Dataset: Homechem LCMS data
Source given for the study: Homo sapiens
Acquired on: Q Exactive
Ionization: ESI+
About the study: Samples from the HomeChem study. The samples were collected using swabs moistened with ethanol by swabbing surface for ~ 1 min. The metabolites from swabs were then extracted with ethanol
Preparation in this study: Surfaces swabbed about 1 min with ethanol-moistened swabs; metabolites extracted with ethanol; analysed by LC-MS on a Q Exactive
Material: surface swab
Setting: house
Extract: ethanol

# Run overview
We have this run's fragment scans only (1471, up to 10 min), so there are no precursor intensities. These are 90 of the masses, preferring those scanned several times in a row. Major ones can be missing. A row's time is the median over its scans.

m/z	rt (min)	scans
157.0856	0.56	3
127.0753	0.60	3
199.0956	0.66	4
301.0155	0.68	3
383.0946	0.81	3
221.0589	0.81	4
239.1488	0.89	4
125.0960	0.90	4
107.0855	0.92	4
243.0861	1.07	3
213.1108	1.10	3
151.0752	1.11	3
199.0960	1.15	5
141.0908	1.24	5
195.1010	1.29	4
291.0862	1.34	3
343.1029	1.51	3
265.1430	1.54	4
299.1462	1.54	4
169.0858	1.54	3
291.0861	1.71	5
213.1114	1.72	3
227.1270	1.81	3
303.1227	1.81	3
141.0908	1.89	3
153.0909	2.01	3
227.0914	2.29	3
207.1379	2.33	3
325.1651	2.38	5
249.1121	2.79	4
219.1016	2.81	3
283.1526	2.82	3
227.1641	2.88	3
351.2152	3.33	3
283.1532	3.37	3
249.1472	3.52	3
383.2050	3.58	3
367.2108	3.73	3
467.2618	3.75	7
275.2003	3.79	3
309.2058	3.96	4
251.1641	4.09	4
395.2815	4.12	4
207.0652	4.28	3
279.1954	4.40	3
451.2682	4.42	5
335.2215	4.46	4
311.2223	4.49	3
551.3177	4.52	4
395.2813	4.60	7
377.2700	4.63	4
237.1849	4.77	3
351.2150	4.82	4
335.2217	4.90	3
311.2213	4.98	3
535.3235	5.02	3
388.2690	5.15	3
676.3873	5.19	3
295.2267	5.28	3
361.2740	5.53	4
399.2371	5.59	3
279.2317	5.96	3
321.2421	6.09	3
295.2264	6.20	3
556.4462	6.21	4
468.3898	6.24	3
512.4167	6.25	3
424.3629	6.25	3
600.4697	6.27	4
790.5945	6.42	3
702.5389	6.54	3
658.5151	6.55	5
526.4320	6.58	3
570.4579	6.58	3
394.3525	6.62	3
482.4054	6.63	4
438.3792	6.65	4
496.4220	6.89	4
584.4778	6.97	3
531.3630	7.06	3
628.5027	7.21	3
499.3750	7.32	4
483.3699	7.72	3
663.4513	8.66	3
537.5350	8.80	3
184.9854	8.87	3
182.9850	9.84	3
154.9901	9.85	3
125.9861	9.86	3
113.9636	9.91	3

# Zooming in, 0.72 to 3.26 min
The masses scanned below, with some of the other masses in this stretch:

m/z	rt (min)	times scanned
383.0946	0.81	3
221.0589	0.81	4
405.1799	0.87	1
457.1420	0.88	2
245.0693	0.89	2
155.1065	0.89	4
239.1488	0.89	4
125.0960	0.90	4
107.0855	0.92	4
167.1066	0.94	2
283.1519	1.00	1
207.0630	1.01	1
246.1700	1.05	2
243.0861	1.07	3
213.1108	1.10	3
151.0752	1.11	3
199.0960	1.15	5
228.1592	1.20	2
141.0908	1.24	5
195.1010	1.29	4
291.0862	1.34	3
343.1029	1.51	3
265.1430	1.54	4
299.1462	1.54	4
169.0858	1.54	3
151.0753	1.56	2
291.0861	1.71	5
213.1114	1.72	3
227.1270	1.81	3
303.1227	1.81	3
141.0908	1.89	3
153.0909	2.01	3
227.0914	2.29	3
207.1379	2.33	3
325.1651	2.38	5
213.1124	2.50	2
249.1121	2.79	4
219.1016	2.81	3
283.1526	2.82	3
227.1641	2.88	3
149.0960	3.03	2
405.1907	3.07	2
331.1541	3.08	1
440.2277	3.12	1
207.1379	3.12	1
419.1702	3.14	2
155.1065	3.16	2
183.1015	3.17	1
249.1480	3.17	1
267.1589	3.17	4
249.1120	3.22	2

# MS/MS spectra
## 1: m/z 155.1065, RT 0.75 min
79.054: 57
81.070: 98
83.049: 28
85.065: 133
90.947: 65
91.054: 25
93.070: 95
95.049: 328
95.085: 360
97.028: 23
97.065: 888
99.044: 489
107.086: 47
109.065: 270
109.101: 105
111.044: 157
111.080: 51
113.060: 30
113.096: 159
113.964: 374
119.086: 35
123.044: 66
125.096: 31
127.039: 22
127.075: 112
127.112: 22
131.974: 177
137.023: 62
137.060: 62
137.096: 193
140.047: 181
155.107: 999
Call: C9H15O2+; most likely C9H14O2 as [M+H]+. No structure assigned. Confidence 0.85.
Fragment ions:
- m/z 155.107 precursor
- m/z 137.096 C9H13O+ (loss of H2O)
- m/z 127.075 C7H11O2+ (loss of C2H4)
- m/z 113.096 C7H13O+ (loss of C2H2O)
- m/z 111.080 C7H11O+ (loss of C2H4O)
- m/z 111.044 C6H7O2+ (loss of C3H8)
- m/z 109.101 C8H13+ (loss of CH2O2)
- m/z 109.065 C7H9O+ (loss of C2H6O)
- m/z 107.086 C8H11+ (loss of CH4O2)
- m/z 99.044 C5H7O2+ (loss of C4H8)
- m/z 97.065 C6H9O+ (loss of C3H6O)
- m/z 95.085 C7H11+ (loss of C2H4O2)
- m/z 95.049 C6H7O+ (loss of C3H8O)
- m/z 93.070 C7H9+ (loss of C2H6O2)
- m/z 85.065 C5H9O+ (loss of C4H6O)
- m/z 81.070 C6H9+ (loss of C3H6O2)
- m/z 79.054 C6H7+ (loss of C3H8O2)

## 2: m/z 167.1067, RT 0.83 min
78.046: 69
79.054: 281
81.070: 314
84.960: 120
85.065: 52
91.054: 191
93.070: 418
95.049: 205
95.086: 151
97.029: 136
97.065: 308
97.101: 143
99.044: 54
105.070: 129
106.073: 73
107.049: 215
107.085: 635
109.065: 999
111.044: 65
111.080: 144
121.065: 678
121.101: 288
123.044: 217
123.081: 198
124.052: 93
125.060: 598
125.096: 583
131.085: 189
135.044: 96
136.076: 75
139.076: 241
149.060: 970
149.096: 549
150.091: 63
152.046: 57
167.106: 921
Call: C10H15O2+; most likely C10H14O2 as [M+H]+. No structure assigned. Confidence 0.83.
Fragment ions:
- m/z 167.106 precursor
- m/z 149.096 C10H13O+ (loss of H2O)
- m/z 139.076 C8H11O2+ (loss of C2H4)
- m/z 131.085 C10H11+ (loss of 2 H2O)
- m/z 125.060 C7H9O2+ (loss of C3H6)
- m/z 123.081 C8H11O+ (loss of C2H4O)
- m/z 123.044 C7H7O2+ (loss of C3H8)
- m/z 121.065 C8H9O+ (loss of C2H6O)
- m/z 111.080 C7H11O+ (loss of C3H4O)
- m/z 111.044 C6H7O2+ (loss of C4H8)
- m/z 109.065 C7H9O+ (loss of C3H6O)
- m/z 107.085 C8H11+ (loss of C2H4O2)
- m/z 107.049 C7H7O+ (loss of C3H8O)
- m/z 105.070 C8H9+ (loss of C2H6O2)
- m/z 99.044 C5H7O2+ (loss of C5H8)
- m/z 97.101 C7H13+ (loss of C3H2O2)
- m/z 97.065 C6H9O+ (loss of C4H6O)
- m/z 97.029 C5H5O2+ (loss of C5H10)
- m/z 95.086 C7H11+ (loss of C3H4O2)
- m/z 95.049 C6H7O+ (loss of C4H8O)
- m/z 93.070 C7H9+ (loss of C3H6O2)
- m/z 91.054 C7H7+ (loss of C3H8O2)
- m/z 85.065 C5H9O+ (loss of C5H6O)
- m/z 81.070 C6H9+ (loss of C4H6O2)
- m/z 79.054 C6H7+ (loss of C4H8O2)

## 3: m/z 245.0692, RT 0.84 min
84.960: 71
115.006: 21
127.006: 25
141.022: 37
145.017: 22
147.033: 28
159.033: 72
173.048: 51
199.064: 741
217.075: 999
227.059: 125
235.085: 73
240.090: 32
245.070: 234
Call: Likely metal adduct ion. Confidence 0.85.

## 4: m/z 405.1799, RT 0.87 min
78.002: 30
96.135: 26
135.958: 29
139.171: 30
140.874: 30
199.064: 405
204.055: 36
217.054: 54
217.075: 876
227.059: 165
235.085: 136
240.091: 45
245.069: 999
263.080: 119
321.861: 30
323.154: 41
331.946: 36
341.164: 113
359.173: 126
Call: Precursor loses CH2O2 to 359.173, CH2O2 + H2O to 341.164. Formula candidates: C16H29N4O6S+, score 0.50; C15H35O8P2+, score 0.16. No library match.

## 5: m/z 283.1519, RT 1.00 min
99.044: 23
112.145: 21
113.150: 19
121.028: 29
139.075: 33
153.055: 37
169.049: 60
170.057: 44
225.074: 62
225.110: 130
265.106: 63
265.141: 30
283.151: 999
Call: Ion formula probably C13H24NaO5+. Confidence 0.51.
Fragment ions:
- m/z 283.151 precursor
- m/z 265.141 C13H22NaO4+ (loss of H2O)
- m/z 225.110 C10H18NaO4+ (loss of C3H6O)
- m/z 225.074 C9H14NaO5+ (loss of C4H10)
- m/z 153.055 C8H9O3+
- m/z 139.075 C8H11O2+
- m/z 121.028 C7H5O2+
- m/z 99.044 C5H7O2+ (loss of C8H17NaO3)

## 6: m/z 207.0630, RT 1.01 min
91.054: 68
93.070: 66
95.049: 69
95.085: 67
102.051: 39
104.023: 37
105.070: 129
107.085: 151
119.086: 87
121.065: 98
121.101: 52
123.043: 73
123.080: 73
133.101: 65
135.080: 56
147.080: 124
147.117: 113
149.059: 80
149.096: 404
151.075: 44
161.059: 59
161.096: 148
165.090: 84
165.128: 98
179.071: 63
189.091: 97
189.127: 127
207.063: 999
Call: Ion formula probably C9H12NaO4+. Another ion of the same compound would help confirm this.

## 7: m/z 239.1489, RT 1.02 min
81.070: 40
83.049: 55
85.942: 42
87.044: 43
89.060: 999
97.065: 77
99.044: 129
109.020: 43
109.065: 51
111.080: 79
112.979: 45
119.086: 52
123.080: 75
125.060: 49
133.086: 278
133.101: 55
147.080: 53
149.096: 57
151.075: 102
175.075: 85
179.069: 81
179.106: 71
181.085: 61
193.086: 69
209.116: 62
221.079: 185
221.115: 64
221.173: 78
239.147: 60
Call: [M+H]+ of C10H22O6, probably pentaethylene glycol, OCCOCCOCCOCCOCCO. Confidence 0.84.
Candidates for C10H22O6 [M+H]+, with the chance of each:
- pentaethylene glycol, OCCOCCOCCOCCOCCO (0.84)
- something else (0.16)
Fragment ions:
- m/z 239.147 precursor
- m/z 151.075 C9H11O2+
- m/z 149.096 C10H13O+
- m/z 133.086 C6H13O3+ from *CCOCCOCCO
- m/z 125.060 C7H9O2+
- m/z 123.080 C8H11O+
- m/z 119.086 C9H11+
- m/z 111.080 C7H11O+
- m/z 109.065 C7H9O+
- m/z 99.044 C5H7O2+
- m/z 97.065 C6H9O+
- m/z 89.060 C4H9O2+ from *CCOCCO
- m/z 87.044 C4H7O2+
- m/z 83.049 C5H7O+
- m/z 81.070 C6H9+

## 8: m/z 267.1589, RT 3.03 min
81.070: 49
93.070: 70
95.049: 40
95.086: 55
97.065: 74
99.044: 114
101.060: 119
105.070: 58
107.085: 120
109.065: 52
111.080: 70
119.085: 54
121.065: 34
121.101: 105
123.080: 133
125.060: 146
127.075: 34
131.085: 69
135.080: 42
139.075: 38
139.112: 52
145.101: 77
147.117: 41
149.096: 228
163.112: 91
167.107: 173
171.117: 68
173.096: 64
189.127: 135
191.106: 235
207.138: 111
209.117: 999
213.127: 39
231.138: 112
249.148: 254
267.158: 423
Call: Ion formula C15H23O4+; adduct and structure open. Confidence 1.00.
Fragment ions:
- m/z 267.158 precursor
- m/z 249.148 C15H21O3+ (loss of H2O)
- m/z 231.138 C15H19O2+ (loss of 2 H2O)
- m/z 209.117 C12H17O3+ (loss of C3H6O)
- m/z 207.138 C13H19O2+ (loss of C2H4O2)
- m/z 191.106 C12H15O2+ (loss of C3H8O2)
- m/z 189.127 C13H17O+ (loss of C2H6O3)
- m/z 173.096 C12H13O+
- m/z 171.117 C13H15+
- m/z 167.107 C10H15O2+ (loss of C5H8O2)
- m/z 163.112 C11H15O+ (loss of C4H8O3)
- m/z 149.096 C10H13O+ (loss of C5H10O3)
- m/z 147.117 C11H15+ (loss of C4H8O4)
- m/z 145.101 C11H13+ (loss of C4H10O4)
- m/z 139.112 C9H15O+ (loss of C6H8O3)
- m/z 135.080 C9H11O+ (loss of C6H12O3)
- m/z 131.085 C10H11+ (loss of C5H12O4)
- m/z 125.060 C7H9O2+ (loss of C8H14O2)
- m/z 123.080 C8H11O+ (loss of C7H12O3)
- m/z 119.085 C9H11+ (loss of C6H12O4)
- m/z 111.080 C7H11O+ (loss of C8H12O3)
- m/z 109.065 C7H9O+ (loss of C8H14O3)
- m/z 107.085 C8H11+ (loss of C7H12O4)
- m/z 105.070 C8H9+ (loss of C7H14O4)
- m/z 101.060 C5H9O2+ (loss of C10H14O2)
- m/z 99.044 C5H7O2+ (loss of C10H16O2)
- m/z 97.065 C6H9O+ (loss of C9H14O3)
- m/z 95.086 C7H11+ (loss of C8H12O4)
- m/z 95.049 C6H7O+ (loss of C9H16O3)
- m/z 93.070 C7H9+ (loss of C8H14O4)
- m/z 81.070 C6H9+ (loss of C9H14O4)

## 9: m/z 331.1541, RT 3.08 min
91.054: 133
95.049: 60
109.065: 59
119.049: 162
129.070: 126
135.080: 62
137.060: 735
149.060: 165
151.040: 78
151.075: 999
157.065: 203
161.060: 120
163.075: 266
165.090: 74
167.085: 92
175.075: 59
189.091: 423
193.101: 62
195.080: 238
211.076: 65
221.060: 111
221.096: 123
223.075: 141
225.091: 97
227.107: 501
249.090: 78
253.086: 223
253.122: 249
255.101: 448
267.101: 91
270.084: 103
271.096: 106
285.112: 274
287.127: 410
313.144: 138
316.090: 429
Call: Ion formula C19H23O5+; adduct and structure open. Confidence 1.00.
Fragment ions:
- m/z 313.144 C19H21O4+ (loss of H2O)
- m/z 287.127 C17H19O4+ (loss of C2H4O)
- m/z 285.112 C17H17O4+ (loss of C2H6O)
- m/z 271.096 C16H15O4+ (loss of C3H8O)
- m/z 267.101 C17H15O3+
- m/z 255.101 C16H15O3+ (loss of C3H8O2)
- m/z 253.122 C17H17O2+ (loss of C2H6O3)
- m/z 253.086 C16H13O3+
- m/z 249.090 C17H13O2+
- m/z 227.107 C15H15O2+ (loss of C4H8O3)
- m/z 225.091 C15H13O2+ (loss of C4H10O3)
- m/z 221.096 C16H13O+
- m/z 195.080 C14H11O+ (loss of C5H12O4)
- m/z 193.101 C15H13+ (loss of C4H10O5)
- m/z 189.091 C12H13O2+ (loss of C7H10O3)
- m/z 175.075 C11H11O2+ (loss of C8H12O3)
- m/z 167.085 C13H11+ (loss of C6H12O5)
- m/z 165.090 C10H13O2+ (loss of C9H10O3)
- m/z 163.075 C10H11O2+ (loss of C9H12O3)
- m/z 161.060 C10H9O2+ (loss of C9H14O3)
- m/z 157.065 C11H9O+ (loss of C8H14O4)
- m/z 151.075 C9H11O2+ (loss of C10H12O3)
- m/z 151.040 C8H7O3+ (loss of C11H16O2)
- m/z 149.060 C9H9O2+ (loss of C10H14O3)
- m/z 137.060 C8H9O2+ (loss of C11H14O3)
- m/z 135.080 C9H11O+ (loss of C10H12O4)
- m/z 129.070 C10H9+
- m/z 119.049 C8H7O+
- m/z 109.065 C7H9O+
- m/z 95.049 C6H7O+
- m/z 91.054 C7H7+

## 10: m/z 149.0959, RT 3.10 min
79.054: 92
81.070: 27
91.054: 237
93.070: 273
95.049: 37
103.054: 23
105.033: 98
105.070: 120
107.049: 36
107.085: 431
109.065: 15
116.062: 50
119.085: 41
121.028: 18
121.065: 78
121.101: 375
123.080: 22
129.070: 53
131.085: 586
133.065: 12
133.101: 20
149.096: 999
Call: Ion formula C10H13O+; adduct and structure open. Confidence 1.00.
Fragment ions:
- m/z 149.096 precursor
- m/z 131.085 C10H11+ (loss of H2O)
- m/z 121.065 C8H9O+ (loss of C2H4)
- m/z 119.085 C9H11+ (loss of CH2O)
- m/z 107.085 C8H11+ (loss of C2H2O)
- m/z 107.049 C7H7O+ (loss of C3H6)
- m/z 105.070 C8H9+ (loss of C2H4O)
- m/z 105.033 C7H5O+ (loss of C3H8)
- m/z 95.049 C6H7O+ (loss of C4H6)
- m/z 93.070 C7H9+ (loss of C3H4O)
- m/z 91.054 C7H7+ (loss of C3H6O)
- m/z 81.070 C6H9+ (loss of C4H4O)
- m/z 79.054 C6H7+ (loss of C4H6O)

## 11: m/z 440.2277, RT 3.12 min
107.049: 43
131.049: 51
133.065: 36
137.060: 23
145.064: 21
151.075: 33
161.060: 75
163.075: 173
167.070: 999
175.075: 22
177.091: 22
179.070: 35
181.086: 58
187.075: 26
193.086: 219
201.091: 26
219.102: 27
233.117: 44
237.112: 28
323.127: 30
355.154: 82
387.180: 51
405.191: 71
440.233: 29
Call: [M+NH4]+ of C22H30O8; best candidate, uncertain: 5,5'-Dimethoxysecoisolariciresinol, COc1cc(CC(CO)C(CO)Cc2cc(OC)c(O)c(OC)c2)cc(OC)c1O. Confidence 0.54.
Candidates for C22H30O8 [M+NH4]+, with the chance of each:
- 5,5'-Dimethoxysecoisolariciresinol, COc1cc(CC(CO)C(CO)Cc2cc(OC)c(O)c(OC)c2)cc(OC)c1O (0.54)
- something else (0.46)
Fragment ions:
- m/z 440.233 precursor
- m/z 405.191 C22H29O7+ (loss of H2O + NH3)
- m/z 387.180 C22H27O6+ (loss of 2 H2O + NH3)
- m/z 355.154 C21H23O5+
- m/z 233.117 C14H17O3+
- m/z 193.086 C11H13O3+
- m/z 181.086 C10H13O3+
- m/z 167.070 C9H11O3+
- m/z 163.075 C10H11O2+
- m/z 161.060 C10H9O2+
- m/z 131.049 C9H7O+
- m/z 107.049 C7H7O+

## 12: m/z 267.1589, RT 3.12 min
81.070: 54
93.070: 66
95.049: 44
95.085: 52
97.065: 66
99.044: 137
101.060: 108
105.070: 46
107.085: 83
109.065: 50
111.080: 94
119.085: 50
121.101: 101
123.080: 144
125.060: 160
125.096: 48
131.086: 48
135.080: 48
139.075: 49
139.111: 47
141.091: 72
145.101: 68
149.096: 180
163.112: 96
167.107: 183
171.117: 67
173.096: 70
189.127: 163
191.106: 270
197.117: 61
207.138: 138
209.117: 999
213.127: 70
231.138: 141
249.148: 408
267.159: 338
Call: Ion formula C15H23O4+; adduct and structure open. Confidence 1.00.
Fragment ions:
- m/z 267.159 precursor
- m/z 249.148 C15H21O3+ (loss of H2O)
- m/z 231.138 C15H19O2+ (loss of 2 H2O)
- m/z 213.127 C15H17O+ (loss of 3 H2O)
- m/z 209.117 C12H17O3+ (loss of C3H6O)
- m/z 207.138 C13H19O2+ (loss of C2H4O2)
- m/z 197.117 C11H17O3+ (loss of C4H6O)
- m/z 191.106 C12H15O2+ (loss of C3H8O2)
- m/z 189.127 C13H17O+ (loss of C2H6O3)
- m/z 173.096 C12H13O+
- m/z 171.117 C13H15+
- m/z 167.107 C10H15O2+ (loss of C5H8O2)
- m/z 163.112 C11H15O+ (loss of C4H8O3)
- m/z 149.096 C10H13O+ (loss of C5H10O3)
- m/z 145.101 C11H13+ (loss of C4H10O4)
- m/z 141.091 C8H13O2+ (loss of C7H10O2)
- m/z 139.111 C9H15O+ (loss of C6H8O3)
- m/z 139.075 C8H11O2+ (loss of C7H12O2)
- m/z 135.080 C9H11O+ (loss of C6H12O3)
- m/z 131.086 C10H11+ (loss of C5H12O4)
- m/z 125.060 C7H9O2+ (loss of C8H14O2)
- m/z 123.080 C8H11O+ (loss of C7H12O3)
- m/z 119.085 C9H11+ (loss of C6H12O4)
- m/z 111.080 C7H11O+ (loss of C8H12O3)
- m/z 109.065 C7H9O+ (loss of C8H14O3)
- m/z 107.085 C8H11+ (loss of C7H12O4)
- m/z 105.070 C8H9+ (loss of C7H14O4)
- m/z 101.060 C5H9O2+ (loss of C10H14O2)
- m/z 99.044 C5H7O2+ (loss of C10H16O2)
- m/z 97.065 C6H9O+ (loss of C9H14O3)
- m/z 95.085 C7H11+ (loss of C8H12O4)
- m/z 95.049 C6H7O+ (loss of C9H16O3)
- m/z 93.070 C7H9+ (loss of C8H14O4)
- m/z 81.070 C6H9+ (loss of C9H14O4)

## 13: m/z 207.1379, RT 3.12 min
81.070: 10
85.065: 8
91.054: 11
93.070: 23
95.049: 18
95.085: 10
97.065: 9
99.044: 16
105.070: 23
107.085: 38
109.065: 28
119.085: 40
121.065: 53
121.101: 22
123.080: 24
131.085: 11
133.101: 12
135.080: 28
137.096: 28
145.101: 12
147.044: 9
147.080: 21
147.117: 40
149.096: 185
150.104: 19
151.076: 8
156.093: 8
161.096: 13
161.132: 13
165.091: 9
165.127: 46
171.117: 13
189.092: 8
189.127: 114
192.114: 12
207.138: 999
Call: Ion formula C13H19O2+; adduct and structure open. Confidence 1.00.
Fragment ions:
- m/z 207.138 precursor
- m/z 189.127 C13H17O+ (loss of H2O)
- m/z 171.117 C13H15+ (loss of 2 H2O)
- m/z 165.127 C11H17O+ (loss of C2H2O)
- m/z 165.091 C10H13O2+ (loss of C3H6)
- m/z 161.132 C12H17+ (loss of CH2O2)
- m/z 161.096 C11H13O+ (loss of C2H6O)
- m/z 151.076 C9H11O2+ (loss of C4H8)
- m/z 150.104 C10H14O+•
- m/z 149.096 C10H13O+ (loss of C3H6O)
- m/z 147.117 C11H15+ (loss of C2H4O2)
- m/z 147.080 C10H11O+ (loss of C3H8O)
- m/z 145.101 C11H13+ (loss of C2H6O2)
- m/z 137.096 C9H13O+ (loss of C4H6O)
- m/z 135.080 C9H11O+ (loss of C4H8O)
- m/z 133.101 C10H13+ (loss of C3H6O2)
- m/z 131.085 C10H11+ (loss of C3H8O2)
- m/z 123.080 C8H11O+ (loss of C5H8O)
- m/z 121.065 C8H9O+ (loss of C5H10O)
- m/z 119.085 C9H11+ (loss of C4H8O2)
- m/z 109.065 C7H9O+ (loss of C6H10O)
- m/z 107.085 C8H11+ (loss of C5H8O2)
- m/z 105.070 C8H9+ (loss of C5H10O2)
- m/z 99.044 C5H7O2+ (loss of C8H12)
- m/z 97.065 C6H9O+ (loss of C7H10O)
- m/z 95.085 C7H11+ (loss of C6H8O2)
- m/z 95.049 C6H7O+ (loss of C7H12O)
- m/z 93.070 C7H9+ (loss of C6H10O2)
- m/z 91.054 C7H7+ (loss of C6H12O2)
- m/z 85.065 C5H9O+ (loss of C8H10O)
- m/z 81.070 C6H9+ (loss of C7H10O2)

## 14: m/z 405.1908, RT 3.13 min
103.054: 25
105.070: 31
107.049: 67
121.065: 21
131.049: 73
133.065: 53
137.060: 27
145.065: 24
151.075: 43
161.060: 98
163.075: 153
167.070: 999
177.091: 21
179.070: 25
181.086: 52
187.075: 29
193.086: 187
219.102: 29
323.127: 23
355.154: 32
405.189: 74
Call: Comes out with scan 11, and the two masses fit one molecule, C22H30O8, as [M+NH4]+ there and [M+H-H2O]+ here. The ion is then C22H29O7+.
Fragment ions:
- m/z 405.189 precursor
- m/z 193.086 C11H13O3+
- m/z 181.086 C10H13O3+
- m/z 167.070 C9H11O3+
- m/z 163.075 C10H11O2+
- m/z 161.060 C10H9O2+
- m/z 151.075 C9H11O2+
- m/z 133.065 C9H9O+
- m/z 131.049 C9H7O+
- m/z 107.049 C7H7O+

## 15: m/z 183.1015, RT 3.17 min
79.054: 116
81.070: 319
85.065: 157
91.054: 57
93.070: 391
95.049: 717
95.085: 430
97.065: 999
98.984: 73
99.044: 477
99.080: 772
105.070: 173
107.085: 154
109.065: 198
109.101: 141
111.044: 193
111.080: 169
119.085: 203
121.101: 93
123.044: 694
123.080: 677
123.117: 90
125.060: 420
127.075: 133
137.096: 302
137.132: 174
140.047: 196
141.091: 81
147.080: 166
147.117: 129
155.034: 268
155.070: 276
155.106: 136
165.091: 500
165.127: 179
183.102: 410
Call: Ion formula C10H15O3+; adduct and structure open. Confidence 1.00.
Fragment ions:
- m/z 183.102 precursor
- m/z 165.091 C10H13O2+ (loss of H2O)
- m/z 155.106 C9H15O2+ (loss of CO)
- m/z 155.070 C8H11O3+ (loss of C2H4)
- m/z 147.080 C10H11O+ (loss of 2 H2O)
- m/z 141.091 C8H13O2+ (loss of C2H2O)
- m/z 140.047 C7H8O3+•
- m/z 137.096 C9H13O+ (loss of CH2O2)
- m/z 127.075 C7H11O2+ (loss of C3H4O)
- m/z 125.060 C7H9O2+ (loss of C3H6O)
- m/z 123.080 C8H11O+ (loss of C2H4O2)
- m/z 123.044 C7H7O2+ (loss of C3H8O)
- m/z 119.085 C9H11+ (loss of CH2O2 + H2O)
- m/z 111.080 C7H11O+ (loss of C3H4O2)
- m/z 111.044 C6H7O2+ (loss of C4H8O)
- m/z 109.101 C8H13+ (loss of C2H2O3)
- m/z 109.065 C7H9O+ (loss of C3H6O2)
- m/z 107.085 C8H11+ (loss of C2H4O3)
- m/z 105.070 C8H9+ (loss of C2H6O3)
- m/z 99.080 C6H11O+ (loss of C4H4O2)
- m/z 99.044 C5H7O2+ (loss of C5H8O)
- m/z 97.065 C6H9O+ (loss of C4H6O2)
- m/z 95.085 C7H11+ (loss of C3H4O3)
- m/z 95.049 C6H7O+ (loss of C4H8O2)
- m/z 93.070 C7H9+ (loss of C3H6O3)
- m/z 91.054 C7H7+ (loss of C3H8O3)
- m/z 85.065 C5H9O+ (loss of C5H6O2)
- m/z 81.070 C6H9+ (loss of C4H6O3)
- m/z 79.054 C6H7+ (loss of C4H8O3)

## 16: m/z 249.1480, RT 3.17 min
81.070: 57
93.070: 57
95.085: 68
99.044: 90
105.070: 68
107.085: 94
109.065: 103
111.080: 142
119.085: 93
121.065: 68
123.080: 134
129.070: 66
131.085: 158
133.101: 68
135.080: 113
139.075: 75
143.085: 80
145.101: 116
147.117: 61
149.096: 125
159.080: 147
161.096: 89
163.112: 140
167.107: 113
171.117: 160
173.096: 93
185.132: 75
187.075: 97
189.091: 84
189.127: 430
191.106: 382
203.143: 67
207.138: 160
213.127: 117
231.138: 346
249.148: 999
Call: Ion formula C15H21O3+; adduct and structure open. Confidence 1.00.
Fragment ions:
- m/z 249.148 precursor
- m/z 231.138 C15H19O2+ (loss of H2O)
- m/z 213.127 C15H17O+ (loss of 2 H2O)
- m/z 207.138 C13H19O2+ (loss of C2H2O)
- m/z 203.143 C14H19O+ (loss of CH2O2)
- m/z 191.106 C12H15O2+ (loss of C3H6O)
- m/z 189.127 C13H17O+ (loss of C2H4O2)
- m/z 189.091 C12H13O2+ (loss of C3H8O)
- m/z 187.075 C12H11O2+
- m/z 185.132 C14H17+ (loss of CH2O2 + H2O)
- m/z 173.096 C12H13O+ (loss of C3H8O2)
- m/z 171.117 C13H15+ (loss of C2H6O3)
- m/z 167.107 C10H15O2+ (loss of C5H6O)
- m/z 163.112 C11H15O+ (loss of C4H6O2)
- m/z 161.096 C11H13O+ (loss of C4H8O2)
- m/z 159.080 C11H11O+ (loss of C4H10O2)
- m/z 149.096 C10H13O+ (loss of C5H8O2)
- m/z 147.117 C11H15+ (loss of C4H6O3)
- m/z 145.101 C11H13+ (loss of C4H8O3)
- m/z 143.085 C11H11+ (loss of C4H10O3)
- m/z 139.075 C8H11O2+ (loss of C7H10O)
- m/z 135.080 C9H11O+ (loss of C6H10O2)
- m/z 133.101 C10H13+ (loss of C5H8O3)
- m/z 131.085 C10H11+ (loss of C5H10O3)
- m/z 129.070 C10H9+ (loss of C5H12O3)
- m/z 123.080 C8H11O+ (loss of C7H10O2)
- m/z 121.065 C8H9O+ (loss of C7H12O2)
- m/z 119.085 C9H11+ (loss of C6H10O3)
- m/z 111.080 C7H11O+ (loss of C8H10O2)
- m/z 109.065 C7H9O+ (loss of C8H12O2)
- m/z 107.085 C8H11+ (loss of C7H10O3)
- m/z 105.070 C8H9+ (loss of C7H12O3)
- m/z 99.044 C5H7O2+ (loss of C10H14O)
- m/z 95.085 C7H11+ (loss of C8H10O3)
- m/z 93.070 C7H9+ (loss of C8H12O3)
- m/z 81.070 C6H9+ (loss of C9H12O3)

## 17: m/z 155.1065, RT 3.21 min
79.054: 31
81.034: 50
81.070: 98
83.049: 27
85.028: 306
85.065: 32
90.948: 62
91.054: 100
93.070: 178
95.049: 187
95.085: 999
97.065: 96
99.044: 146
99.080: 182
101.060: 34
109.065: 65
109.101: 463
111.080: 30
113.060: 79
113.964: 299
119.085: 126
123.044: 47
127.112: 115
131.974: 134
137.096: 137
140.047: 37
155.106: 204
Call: Ion formula C9H15O2+; adduct and structure open. Confidence 1.00.
Fragment ions:
- m/z 155.106 precursor
- m/z 137.096 C9H13O+ (loss of H2O)
- m/z 127.112 C8H15O+ (loss of CO)
- m/z 119.085 C9H11+ (loss of 2 H2O)
- m/z 113.060 C6H9O2+ (loss of C3H6)
- m/z 109.101 C8H13+ (loss of CH2O2)
- m/z 109.065 C7H9O+ (loss of C2H6O)
- m/z 99.080 C6H11O+ (loss of C3H4O)
- m/z 99.044 C5H7O2+ (loss of C4H8)
- m/z 97.065 C6H9O+ (loss of C3H6O)
- m/z 95.085 C7H11+ (loss of C2H4O2)
- m/z 95.049 C6H7O+ (loss of C3H8O)
- m/z 93.070 C7H9+ (loss of C2H6O2)
- m/z 91.054 C7H7+
- m/z 85.028 C4H5O2+ (loss of C5H10)
- m/z 81.070 C6H9+ (loss of C3H6O2)
- m/z 81.034 C5H5O+ (loss of C4H10O)

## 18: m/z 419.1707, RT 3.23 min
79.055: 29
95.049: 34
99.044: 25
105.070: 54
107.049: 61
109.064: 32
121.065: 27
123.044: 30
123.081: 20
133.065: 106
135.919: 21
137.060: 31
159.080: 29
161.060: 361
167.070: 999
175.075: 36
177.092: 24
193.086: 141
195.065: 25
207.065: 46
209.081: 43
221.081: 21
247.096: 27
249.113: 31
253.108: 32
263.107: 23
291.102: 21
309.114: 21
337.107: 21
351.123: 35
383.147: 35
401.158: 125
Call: C22H27O8+; most likely C22H26O8 as [M+H]+. No structure assigned. Confidence 0.94. Likely class: Furanoid lignans.
Candidates for C22H26O8 [M+H]+, with the chance of each:
- 3,4-bis[(4-hydroxy-3,5-dimethoxyphenyl)methyl]oxolan-2-one, COc1cc(CC2COC(=O)C2Cc2cc(OC)c(O)c(OC)c2)cc(OC)c1O (in silico) (0.11)
- something else (0.89)
Fragment ions:
- m/z 401.158 C22H25O7+ (loss of H2O)
- m/z 209.081 C11H13O4+
- m/z 207.065 C11H11O4+
- m/z 193.086 C11H13O3+
- m/z 167.070 C9H11O3+
- m/z 161.060 C10H9O2+
- m/z 133.065 C9H9O+
- m/z 107.049 C7H7O+
- m/z 105.070 C8H9+

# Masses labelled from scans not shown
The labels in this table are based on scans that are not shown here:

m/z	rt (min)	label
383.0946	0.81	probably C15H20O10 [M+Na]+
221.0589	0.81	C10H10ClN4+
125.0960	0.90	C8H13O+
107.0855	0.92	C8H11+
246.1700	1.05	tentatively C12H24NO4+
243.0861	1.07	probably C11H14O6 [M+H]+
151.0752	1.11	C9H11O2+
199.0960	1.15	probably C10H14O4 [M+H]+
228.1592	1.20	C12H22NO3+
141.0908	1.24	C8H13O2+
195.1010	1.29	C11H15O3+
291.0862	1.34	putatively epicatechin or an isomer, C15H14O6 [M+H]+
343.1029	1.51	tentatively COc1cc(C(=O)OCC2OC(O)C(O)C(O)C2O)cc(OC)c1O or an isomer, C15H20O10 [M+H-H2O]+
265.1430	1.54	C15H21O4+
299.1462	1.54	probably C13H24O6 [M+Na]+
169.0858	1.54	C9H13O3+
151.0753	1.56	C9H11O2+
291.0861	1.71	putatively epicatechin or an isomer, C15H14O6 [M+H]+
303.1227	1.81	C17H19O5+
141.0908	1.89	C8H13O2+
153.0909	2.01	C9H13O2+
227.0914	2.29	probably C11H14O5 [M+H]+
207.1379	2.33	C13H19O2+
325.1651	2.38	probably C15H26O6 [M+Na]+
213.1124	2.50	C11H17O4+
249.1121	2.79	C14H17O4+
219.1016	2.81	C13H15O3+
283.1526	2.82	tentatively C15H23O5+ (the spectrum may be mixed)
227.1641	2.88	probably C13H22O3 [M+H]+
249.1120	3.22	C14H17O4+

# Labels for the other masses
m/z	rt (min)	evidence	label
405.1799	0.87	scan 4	no label
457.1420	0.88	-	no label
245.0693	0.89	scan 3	probably a metal adduct ion
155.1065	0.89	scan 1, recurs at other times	probably C9H14O2 [M+H]+ (perhaps background, or a peak's tail)
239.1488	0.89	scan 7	likely pentaethylene glycol, C10H22O6 [M+H]+, usually a lab contaminant
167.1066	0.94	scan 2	probably C10H14O2 [M+H]+
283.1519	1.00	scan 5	tentatively C13H24NaO5+
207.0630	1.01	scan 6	tentatively C9H12NaO4+
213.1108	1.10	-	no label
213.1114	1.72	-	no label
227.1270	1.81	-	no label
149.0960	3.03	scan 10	C10H13O+
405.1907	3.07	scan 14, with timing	probably [M+H-H2O]+ of the molecule that gives 440.2277 (tentatively 5,5'-Dimethoxysecoisolariciresinol)
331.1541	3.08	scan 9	C19H23O5+
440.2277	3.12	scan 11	tentatively 5,5'-Dimethoxysecoisolariciresinol, C22H30O8 [M+NH4]+
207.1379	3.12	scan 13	C13H19O2+
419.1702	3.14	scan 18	probably C22H26O8 [M+H]+
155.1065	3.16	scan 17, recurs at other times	C9H15O2+ (perhaps background, or a peak's tail)
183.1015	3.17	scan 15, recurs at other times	C10H15O3+ (perhaps background, or a peak's tail)
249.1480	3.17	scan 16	C15H21O3+
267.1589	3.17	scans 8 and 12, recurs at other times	C15H23O4+ (perhaps background, or a peak's tail)

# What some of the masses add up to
- At 3.12 min, 2 masses probably come from one molecule, tentatively 5,5'-Dimethoxysecoisolariciresinol (C22H30O8): 440.2277 [M+NH4]+ and 405.1907 [M+H-H2O]+.